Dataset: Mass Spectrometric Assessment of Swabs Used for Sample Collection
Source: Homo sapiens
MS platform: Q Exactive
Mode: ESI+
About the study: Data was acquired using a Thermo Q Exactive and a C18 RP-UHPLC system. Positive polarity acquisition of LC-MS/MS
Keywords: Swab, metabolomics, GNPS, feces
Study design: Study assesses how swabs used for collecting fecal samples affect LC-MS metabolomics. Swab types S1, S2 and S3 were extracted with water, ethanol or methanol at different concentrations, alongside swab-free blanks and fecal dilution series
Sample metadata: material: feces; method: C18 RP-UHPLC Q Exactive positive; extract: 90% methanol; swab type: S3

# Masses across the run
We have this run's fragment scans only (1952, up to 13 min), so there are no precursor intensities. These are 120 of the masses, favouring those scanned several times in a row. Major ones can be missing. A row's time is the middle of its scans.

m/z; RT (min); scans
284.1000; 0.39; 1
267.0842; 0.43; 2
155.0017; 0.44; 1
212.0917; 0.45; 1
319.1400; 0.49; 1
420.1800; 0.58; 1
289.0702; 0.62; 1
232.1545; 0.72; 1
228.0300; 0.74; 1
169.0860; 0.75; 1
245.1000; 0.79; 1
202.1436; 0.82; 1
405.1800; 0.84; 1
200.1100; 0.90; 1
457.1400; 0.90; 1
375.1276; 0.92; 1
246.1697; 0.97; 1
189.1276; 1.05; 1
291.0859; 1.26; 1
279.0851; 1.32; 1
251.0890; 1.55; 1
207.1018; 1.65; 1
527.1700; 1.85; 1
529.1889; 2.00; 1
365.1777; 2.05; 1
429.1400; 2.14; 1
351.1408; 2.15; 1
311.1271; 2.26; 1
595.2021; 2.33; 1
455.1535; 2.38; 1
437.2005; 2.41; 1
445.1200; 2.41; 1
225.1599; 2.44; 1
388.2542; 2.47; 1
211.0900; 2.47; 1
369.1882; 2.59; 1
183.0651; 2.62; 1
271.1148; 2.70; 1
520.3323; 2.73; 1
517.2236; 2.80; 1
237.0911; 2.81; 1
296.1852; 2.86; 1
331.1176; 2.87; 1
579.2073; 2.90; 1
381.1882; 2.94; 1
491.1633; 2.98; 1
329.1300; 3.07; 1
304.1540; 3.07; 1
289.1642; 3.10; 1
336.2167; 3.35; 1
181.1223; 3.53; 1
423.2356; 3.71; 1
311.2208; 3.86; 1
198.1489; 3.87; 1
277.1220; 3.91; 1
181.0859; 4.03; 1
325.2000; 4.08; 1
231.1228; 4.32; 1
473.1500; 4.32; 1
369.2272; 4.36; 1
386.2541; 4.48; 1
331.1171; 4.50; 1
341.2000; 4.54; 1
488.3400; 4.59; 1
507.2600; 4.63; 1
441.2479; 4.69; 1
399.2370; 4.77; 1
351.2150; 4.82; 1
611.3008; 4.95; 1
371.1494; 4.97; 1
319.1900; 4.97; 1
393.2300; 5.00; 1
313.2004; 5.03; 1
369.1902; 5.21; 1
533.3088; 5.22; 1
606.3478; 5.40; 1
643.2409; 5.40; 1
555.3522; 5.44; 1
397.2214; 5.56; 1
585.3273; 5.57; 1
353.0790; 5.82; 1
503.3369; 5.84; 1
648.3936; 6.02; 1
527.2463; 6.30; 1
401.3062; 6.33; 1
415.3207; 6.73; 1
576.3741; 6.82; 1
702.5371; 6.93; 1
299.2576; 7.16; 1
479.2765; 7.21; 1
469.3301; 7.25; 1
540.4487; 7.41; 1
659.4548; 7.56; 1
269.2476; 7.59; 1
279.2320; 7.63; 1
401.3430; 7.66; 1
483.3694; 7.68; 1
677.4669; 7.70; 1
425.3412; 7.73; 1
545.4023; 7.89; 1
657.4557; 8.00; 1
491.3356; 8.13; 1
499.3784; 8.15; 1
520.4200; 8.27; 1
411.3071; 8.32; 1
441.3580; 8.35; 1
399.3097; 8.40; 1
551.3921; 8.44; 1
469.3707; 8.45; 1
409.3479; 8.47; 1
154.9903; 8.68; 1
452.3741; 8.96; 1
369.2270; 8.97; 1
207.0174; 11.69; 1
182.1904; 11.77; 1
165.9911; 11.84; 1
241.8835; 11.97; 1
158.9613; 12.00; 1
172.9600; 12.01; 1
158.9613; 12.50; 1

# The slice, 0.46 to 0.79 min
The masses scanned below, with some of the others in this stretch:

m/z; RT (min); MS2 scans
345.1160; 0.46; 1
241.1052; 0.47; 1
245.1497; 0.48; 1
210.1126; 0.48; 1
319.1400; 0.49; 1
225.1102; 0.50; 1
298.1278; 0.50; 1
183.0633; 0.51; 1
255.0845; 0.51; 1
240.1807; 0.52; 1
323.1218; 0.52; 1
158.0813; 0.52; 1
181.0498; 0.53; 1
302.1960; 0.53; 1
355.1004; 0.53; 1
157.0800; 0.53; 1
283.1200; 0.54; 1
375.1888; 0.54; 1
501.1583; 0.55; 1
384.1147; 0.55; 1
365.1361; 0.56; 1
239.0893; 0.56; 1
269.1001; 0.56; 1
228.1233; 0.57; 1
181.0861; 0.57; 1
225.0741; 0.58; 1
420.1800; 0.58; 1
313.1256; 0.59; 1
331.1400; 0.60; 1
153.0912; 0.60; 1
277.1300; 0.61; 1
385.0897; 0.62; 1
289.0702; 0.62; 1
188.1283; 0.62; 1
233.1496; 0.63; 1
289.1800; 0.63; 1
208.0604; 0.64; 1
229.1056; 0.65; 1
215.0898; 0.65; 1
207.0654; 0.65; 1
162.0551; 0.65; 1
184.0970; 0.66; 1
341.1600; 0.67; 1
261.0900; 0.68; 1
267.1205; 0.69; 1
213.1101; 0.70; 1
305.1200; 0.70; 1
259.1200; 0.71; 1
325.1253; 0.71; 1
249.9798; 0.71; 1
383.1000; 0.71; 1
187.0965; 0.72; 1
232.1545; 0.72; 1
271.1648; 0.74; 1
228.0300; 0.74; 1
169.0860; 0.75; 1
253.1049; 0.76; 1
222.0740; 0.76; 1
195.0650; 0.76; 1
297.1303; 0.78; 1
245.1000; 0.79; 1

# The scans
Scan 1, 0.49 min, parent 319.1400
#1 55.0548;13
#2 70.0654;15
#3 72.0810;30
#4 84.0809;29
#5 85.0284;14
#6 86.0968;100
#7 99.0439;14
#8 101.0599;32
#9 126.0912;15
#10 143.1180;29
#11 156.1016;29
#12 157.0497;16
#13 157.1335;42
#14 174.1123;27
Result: Tentative formulas, best first: C15H19N4O4+ 0.55. If right, neutral C15H18N4O4, [M+H]+. Assuming C15H19N4O4+: assigned ions: 157.0497 C7H9O4+, 156.1016 C8H14NO2+, 143.1180 C7H15N2O+, 126.0912 C7H12NO+, 101.0599 C5H9O2+, 99.0439 C5H7O2+, 86.0968 C5H12N+, 85.0284 C4H5O2+, 84.0809 C5H10N+, 72.0810 C4H10N+, 70.0654 C4H8N+, 55.0548 C4H7+.

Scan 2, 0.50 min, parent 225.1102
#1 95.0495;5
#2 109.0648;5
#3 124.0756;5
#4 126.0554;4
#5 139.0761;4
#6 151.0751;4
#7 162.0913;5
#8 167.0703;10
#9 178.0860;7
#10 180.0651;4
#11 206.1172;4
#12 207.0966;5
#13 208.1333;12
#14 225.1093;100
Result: By mass alone: 109.0648 C7H9O+.

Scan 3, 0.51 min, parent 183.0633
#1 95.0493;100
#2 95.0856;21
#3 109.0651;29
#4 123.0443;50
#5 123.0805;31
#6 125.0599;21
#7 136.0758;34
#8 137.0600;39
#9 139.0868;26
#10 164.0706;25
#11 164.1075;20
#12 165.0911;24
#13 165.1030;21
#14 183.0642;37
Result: By mass alone: 123.0805 C8H11O+, 95.0856 C7H11+.

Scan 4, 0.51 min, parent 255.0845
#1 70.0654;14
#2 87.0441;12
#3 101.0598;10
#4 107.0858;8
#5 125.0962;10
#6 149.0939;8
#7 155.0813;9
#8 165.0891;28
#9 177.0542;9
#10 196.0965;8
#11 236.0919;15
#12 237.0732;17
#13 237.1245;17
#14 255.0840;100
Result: Mass differences fit H2O to 237.0732. By mass alone: 101.0598 C5H9O2+, 87.0441 C4H7O2+, 70.0654 C4H8N+. Commonly read as 70.0654 (proline immonium), though other structures fit.

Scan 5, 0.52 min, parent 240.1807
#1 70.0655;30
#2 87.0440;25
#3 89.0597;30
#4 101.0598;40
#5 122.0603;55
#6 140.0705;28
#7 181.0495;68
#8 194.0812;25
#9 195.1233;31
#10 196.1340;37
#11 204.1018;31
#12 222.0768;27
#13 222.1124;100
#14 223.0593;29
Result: Ion formula probably C10H26NO5+. The call may need more than this one scan.

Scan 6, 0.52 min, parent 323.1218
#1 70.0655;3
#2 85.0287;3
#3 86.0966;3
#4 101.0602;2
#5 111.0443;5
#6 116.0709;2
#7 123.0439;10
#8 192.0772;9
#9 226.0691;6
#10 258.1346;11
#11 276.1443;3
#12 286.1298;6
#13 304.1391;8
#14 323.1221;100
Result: By mass alone: 123.0439 C7H7O2+, 116.0709 C5H10NO2+, 111.0443 C6H7O2+, 101.0602 C5H9O2+, 86.0966 C5H12N+, 85.0287 C4H5O2+, 70.0655 C4H8N+. Commonly read as 86.0966 (leucine or isoleucine immonium), 70.0655 (proline immonium), though other structures fit.

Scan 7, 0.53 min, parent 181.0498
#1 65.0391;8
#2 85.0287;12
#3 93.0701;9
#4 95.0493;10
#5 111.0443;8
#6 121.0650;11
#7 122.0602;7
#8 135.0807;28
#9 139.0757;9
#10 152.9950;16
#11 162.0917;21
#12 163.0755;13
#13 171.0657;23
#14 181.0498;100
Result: The ion is C9H9O4+.

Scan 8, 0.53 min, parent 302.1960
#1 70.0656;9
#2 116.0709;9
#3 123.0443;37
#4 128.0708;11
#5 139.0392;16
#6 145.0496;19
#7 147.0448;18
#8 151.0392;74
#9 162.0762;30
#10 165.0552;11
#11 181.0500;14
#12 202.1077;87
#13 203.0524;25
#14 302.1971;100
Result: Ion formula probably C15H28NO5+. (p = 0.56).
Fragment ions:
302.1971 precursor
202.1077 C9H16NO4+
165.0552 C9H9O3+
162.0762 C6H12NO4+
151.0392 C8H7O3+
147.0448 C9H7O2+
145.0496 C6H9O4+
139.0392 C7H7O3+
128.0708 C6H10NO2+
123.0443 C7H7O2+
116.0709 C5H10NO2+
70.0656 C4H8N+
Ranked candidates for C15H27NO5 [M+H]+:
0.22 CC1(C)CC(O)CC(C)(C)N1CCOC(=O)CCC(=O)O
0.08 CC1(C)CC(O)CC(C)(C)N1CCOC(=O)CCOC=O
0.70 not listed

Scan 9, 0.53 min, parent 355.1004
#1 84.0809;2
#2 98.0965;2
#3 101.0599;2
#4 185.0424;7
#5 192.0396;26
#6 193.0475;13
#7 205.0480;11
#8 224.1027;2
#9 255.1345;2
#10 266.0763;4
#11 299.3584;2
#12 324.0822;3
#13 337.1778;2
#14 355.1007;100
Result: Tentatively Leonuriside A, COc1cc(O)cc(OC)c1OC1OC(CO)C(O)C(O)C1O or a related isomer (C14H20O9, [M+Na]+). (p = 0.52). Likely class: Organooxygen compounds.
Fragment ions:
355.1007 precursor
266.0763 C11H15NaO6+•
205.0480 C9H10NaO4+
193.0475 C8H10NaO4+
192.0396 C8H9NaO4+•
185.0424 C6H10NaO5+
101.0599 C5H9O2+
Ranked candidates for C14H20O9 [M+Na]+:
0.31 Leonuriside A, COc1cc(O)cc(OC)c1OC1OC(CO)C(O)C(O)C1O
0.16 Koaburaside, COc1cc(OC2OC(CO)C(O)C(O)C2O)cc(OC)c1O
0.53 not listed

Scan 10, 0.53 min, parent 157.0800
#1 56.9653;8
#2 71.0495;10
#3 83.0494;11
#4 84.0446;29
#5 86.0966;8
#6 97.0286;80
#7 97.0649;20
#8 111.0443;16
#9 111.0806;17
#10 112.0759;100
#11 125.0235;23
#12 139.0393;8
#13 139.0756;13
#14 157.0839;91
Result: Unknown.

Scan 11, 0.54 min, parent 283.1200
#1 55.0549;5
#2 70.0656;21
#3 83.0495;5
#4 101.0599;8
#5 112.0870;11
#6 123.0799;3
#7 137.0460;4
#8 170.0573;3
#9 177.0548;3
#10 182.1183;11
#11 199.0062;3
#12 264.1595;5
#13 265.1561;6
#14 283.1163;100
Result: By mass alone: 137.0460 C5H5N4O+, 112.0870 C5H10N3+, 101.0599 C5H9O2+, 83.0495 C5H7O+, 70.0656 C4H8N+, 55.0549 C4H7+. Commonly read as 70.0656 (proline immonium), though other structures fit.

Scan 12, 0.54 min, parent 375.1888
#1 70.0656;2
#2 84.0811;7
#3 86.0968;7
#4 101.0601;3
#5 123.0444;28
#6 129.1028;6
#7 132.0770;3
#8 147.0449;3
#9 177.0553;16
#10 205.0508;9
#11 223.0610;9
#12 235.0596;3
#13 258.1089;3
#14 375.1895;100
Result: By mass alone: 129.1028 C6H13N2O+, 123.0444 C7H7O2+, 101.0601 C5H9O2+, 86.0968 C5H12N+, 84.0811 C5H10N+, 70.0656 C4H8N+. Commonly read as 86.0968 (leucine or isoleucine immonium), 84.0811 (lysine or pipecolate immonium), though other structures fit.

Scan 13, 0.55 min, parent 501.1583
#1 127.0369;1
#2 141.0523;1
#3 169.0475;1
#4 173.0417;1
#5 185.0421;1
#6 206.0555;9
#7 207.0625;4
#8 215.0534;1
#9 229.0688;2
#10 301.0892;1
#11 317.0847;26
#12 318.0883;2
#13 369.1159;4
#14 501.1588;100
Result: Tentatively COc1cc(OC)c(OC2OC(COC3OCC(O)(CO)C3O)C(O)C(O)C2O)c(OC)c1 or a related isomer (C20H30O13, [M+Na]+). (p = 0.50). Likely class: Organooxygen compounds.
Fragment ions:
501.1588 precursor
369.1159 C15H22NaO9+
317.0847 C11H18NaO9+
229.0688 C8H14NaO6+
215.0534 C7H12NaO6+
207.0625 C9H12NaO4+
206.0555 C9H11NaO4+•

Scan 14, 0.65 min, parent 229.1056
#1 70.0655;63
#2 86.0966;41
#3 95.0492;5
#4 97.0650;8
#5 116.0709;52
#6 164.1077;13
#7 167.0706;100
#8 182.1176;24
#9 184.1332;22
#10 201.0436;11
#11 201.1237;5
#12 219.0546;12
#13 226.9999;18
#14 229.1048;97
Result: By mass alone: 164.1077 C10H14NO+, 97.0650 C6H9O+, 95.0492 C6H7O+, 86.0966 C5H12N+, 70.0655 C4H8N+. Commonly read as 86.0966 (leucine or isoleucine immonium), 70.0655 (proline immonium), though other structures fit.

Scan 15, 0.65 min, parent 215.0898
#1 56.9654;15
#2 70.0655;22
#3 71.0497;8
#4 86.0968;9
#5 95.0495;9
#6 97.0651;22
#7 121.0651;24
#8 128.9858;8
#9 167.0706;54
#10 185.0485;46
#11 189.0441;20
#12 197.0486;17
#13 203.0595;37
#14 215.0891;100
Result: By mass alone: 121.0651 C8H9O+, 97.0651 C6H9O+, 71.0497 C4H7O+, 70.0655 C4H8N+. Commonly read as 70.0655 (proline immonium), though other structures fit.

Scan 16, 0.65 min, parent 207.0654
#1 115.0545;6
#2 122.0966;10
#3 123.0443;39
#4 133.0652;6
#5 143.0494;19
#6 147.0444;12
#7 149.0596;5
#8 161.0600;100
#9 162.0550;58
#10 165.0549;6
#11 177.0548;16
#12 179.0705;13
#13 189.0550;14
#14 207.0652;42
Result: Ion C11H11O4+, likely [M+H]+ of C11H10O4; structure open. (p = 0.77).
Fragment ions:
207.0652 precursor
189.0550 C11H9O3+ (loss of H2O)
179.0705 C10H11O3+ (loss of CO)
177.0548 C10H9O3+ (loss of CH2O)
165.0549 C9H9O3+ (loss of C2H2O)
161.0600 C10H9O2+ (loss of CH2O2)
149.0596 C9H9O2+ (loss of C2H2O2)
147.0444 C9H7O2+ (loss of C2H4O2)
143.0494 C10H7O+ (loss of CH2O2 + H2O)
133.0652 C9H9O+ (loss of C2H2O3)
123.0443 C7H7O2+ (loss of C4H4O2)
115.0545 C9H7+ (loss of C2H4O4)

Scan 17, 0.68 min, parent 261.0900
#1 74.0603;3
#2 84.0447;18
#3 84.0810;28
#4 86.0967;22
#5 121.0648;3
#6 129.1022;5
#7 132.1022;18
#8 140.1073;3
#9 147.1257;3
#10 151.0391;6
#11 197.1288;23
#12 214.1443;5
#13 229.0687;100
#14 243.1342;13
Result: Ion formula probably C10H17N2O4S+. The call may need more than this one scan.

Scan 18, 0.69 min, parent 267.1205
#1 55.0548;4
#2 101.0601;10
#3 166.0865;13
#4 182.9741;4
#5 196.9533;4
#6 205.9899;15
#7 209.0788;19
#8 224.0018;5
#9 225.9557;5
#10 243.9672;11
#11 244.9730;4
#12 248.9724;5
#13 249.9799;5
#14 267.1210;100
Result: By mass alone: 101.0601 C5H9O2+, 55.0548 C4H7+.

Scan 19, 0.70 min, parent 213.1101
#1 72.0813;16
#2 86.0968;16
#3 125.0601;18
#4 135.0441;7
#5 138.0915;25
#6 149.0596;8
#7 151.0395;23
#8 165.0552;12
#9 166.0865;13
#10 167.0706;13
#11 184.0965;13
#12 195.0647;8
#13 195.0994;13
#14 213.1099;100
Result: Mass differences fit H2O to 195.0994. By mass alone: 138.0915 C8H12NO+, 72.0813 C4H10N+.

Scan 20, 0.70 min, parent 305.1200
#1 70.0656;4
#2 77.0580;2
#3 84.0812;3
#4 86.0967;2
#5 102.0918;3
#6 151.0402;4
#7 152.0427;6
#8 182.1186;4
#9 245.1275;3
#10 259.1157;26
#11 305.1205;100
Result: Mass differences fit CH2O2 to 259.1157. By mass alone: 102.0918 C5H12NO+, 86.0967 C5H12N+, 84.0812 C5H10N+, 70.0656 C4H8N+.

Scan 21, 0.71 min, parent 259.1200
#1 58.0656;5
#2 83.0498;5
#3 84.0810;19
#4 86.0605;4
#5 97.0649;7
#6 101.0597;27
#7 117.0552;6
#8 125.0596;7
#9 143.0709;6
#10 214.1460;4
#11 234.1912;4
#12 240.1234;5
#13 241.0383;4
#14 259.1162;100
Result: By mass alone: 143.0709 C7H11O3+, 125.0596 C7H9O2+, 117.0552 C5H9O3+, 101.0597 C5H9O2+, 97.0649 C6H9O+, 86.0605 C4H8NO+, 84.0810 C5H10N+, 83.0498 C5H7O+, 58.0656 C3H8N+. Commonly read as 84.0810 (lysine or pipecolate immonium), though other structures fit.

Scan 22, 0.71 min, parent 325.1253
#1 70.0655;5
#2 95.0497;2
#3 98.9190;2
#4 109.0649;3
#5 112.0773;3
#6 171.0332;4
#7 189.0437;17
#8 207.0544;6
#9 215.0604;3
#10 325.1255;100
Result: By mass alone: 109.0649 C7H9O+, 95.0497 C6H7O+, 70.0655 C4H8N+. Commonly read as 70.0655 (proline immonium), though other structures fit.

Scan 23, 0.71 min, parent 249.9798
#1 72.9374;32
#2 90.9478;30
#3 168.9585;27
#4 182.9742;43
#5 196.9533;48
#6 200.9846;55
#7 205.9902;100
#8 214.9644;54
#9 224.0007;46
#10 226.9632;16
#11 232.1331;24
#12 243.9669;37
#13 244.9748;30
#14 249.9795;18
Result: Reads as inorganic or metal-containing ion. (p = 0.80)

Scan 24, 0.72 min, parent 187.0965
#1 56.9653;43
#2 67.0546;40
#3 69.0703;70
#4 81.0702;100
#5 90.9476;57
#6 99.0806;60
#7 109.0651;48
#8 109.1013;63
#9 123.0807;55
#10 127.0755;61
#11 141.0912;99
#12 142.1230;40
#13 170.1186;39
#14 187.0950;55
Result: Mass differences fit CH2O2 to 141.0912, C2H4O2 to 127.0755, CH2O2 + H2O to 123.0807. By mass alone: 141.0912 C8H13O2+, 127.0755 C7H11O2+, 123.0807 C8H11O+, 109.1013 C8H13+, 109.0651 C7H9O+, 99.0806 C6H11O+, 81.0702 C6H9+, 69.0703 C5H9+, 67.0546 C5H7+.

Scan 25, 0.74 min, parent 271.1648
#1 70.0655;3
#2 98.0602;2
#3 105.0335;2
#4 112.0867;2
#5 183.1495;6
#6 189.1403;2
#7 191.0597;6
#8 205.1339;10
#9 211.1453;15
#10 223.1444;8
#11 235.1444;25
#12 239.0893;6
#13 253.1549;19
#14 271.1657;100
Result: Ion formula probably C13H23N2O4+. (p = 0.58).
Fragment ions:
271.1657 precursor
253.1549 C13H21N2O3+ (loss of H2O)
235.1444 C13H19N2O2+ (loss of 2 H2O)
223.1444 C12H19N2O2+ (loss of CH4O2)
205.1339 C12H17N2O+
183.1495 C10H19N2O+ (loss of C3H4O3)
105.0335 C7H5O+
98.0602 C5H8NO+
70.0655 C4H8N+

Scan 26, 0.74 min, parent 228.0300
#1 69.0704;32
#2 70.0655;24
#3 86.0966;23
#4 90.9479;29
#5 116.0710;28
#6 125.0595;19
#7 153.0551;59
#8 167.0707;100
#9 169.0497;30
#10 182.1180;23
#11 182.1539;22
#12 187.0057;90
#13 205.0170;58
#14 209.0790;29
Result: Reads as iron adduct ion (FeC8H14NO3+). (p = 0.83)

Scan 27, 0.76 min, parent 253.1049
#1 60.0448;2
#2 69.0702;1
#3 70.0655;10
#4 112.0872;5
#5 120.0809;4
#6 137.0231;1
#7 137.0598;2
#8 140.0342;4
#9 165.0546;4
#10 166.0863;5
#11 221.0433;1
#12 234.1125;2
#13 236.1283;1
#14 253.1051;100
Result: Mass differences fit C2H8NO4P to 112.0872. By mass alone: 120.0809 C8H10N+, 112.0872 C5H10N3+, 70.0655 C4H8N+, 69.0702 C5H9+, 60.0448 C2H6NO+. Commonly read as 120.0809 (phenylalanine immonium), 70.0655 (proline immonium), though other structures fit.

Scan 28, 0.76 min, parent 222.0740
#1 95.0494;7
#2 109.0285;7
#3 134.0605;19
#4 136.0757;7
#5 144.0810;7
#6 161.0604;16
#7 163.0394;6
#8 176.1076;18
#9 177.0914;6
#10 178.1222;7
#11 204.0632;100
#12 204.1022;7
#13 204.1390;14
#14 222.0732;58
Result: Mass differences fit H2O to 204.0632. By mass alone: 136.0757 C8H10NO+, 109.0285 C6H5O2+, 95.0494 C6H7O+. Tentative formulas, best first: C9H13NNaO4+ 0.09.

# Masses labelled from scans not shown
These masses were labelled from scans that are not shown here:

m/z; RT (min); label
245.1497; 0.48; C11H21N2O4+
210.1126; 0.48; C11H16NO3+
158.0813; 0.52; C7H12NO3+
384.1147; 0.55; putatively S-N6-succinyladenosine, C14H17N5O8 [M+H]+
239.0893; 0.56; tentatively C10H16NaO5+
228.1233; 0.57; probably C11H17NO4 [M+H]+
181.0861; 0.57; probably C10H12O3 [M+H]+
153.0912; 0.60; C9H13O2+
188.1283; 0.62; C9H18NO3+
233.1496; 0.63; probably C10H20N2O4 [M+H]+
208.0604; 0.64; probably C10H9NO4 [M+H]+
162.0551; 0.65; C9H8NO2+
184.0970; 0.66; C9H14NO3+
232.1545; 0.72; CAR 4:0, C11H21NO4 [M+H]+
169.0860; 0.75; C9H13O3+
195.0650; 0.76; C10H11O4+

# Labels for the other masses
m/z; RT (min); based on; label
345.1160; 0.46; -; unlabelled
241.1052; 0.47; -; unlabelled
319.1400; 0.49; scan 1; unlabelled
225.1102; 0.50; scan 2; unlabelled
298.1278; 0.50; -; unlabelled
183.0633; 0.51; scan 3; unlabelled
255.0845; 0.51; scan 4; unlabelled
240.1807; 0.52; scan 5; tentatively C10H26NO5+
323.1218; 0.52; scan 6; unlabelled
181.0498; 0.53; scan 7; probably C9H9O4+
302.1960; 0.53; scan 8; tentatively C15H28NO5+
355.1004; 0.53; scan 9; tentatively Leonuriside A or an isomer, C14H20O9 [M+Na]+
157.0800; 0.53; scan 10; unlabelled
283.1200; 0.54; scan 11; unlabelled
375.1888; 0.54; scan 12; unlabelled
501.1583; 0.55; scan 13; tentatively COc1cc(OC)c(OC2OC(COC3OCC(O)(CO)C3O)C(O)C(O)C2O)c(OC)c1 or an isomer, C20H30O13 [M+Na]+
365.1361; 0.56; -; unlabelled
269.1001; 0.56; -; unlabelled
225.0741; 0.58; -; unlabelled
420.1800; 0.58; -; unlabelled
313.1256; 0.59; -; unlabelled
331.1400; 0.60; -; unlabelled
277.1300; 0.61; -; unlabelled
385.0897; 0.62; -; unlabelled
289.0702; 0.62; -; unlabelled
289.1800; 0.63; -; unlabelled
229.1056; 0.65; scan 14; unlabelled
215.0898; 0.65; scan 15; unlabelled
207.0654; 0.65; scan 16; probably C11H10O4 [M+H]+
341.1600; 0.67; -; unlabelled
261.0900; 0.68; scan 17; tentatively C10H17N2O4S+
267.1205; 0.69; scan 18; unlabelled
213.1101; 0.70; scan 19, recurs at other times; unlabelled (perhaps background, or a peak's tail)
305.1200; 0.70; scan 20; unlabelled
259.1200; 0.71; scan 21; unlabelled
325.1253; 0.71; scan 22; unlabelled
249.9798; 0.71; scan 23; probably an inorganic or metal-containing ion
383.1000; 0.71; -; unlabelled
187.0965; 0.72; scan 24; unlabelled
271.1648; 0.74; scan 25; tentatively C13H23N2O4+
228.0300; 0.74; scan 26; probably an iron adduct ion
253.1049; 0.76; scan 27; unlabelled
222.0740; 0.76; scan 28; unlabelled
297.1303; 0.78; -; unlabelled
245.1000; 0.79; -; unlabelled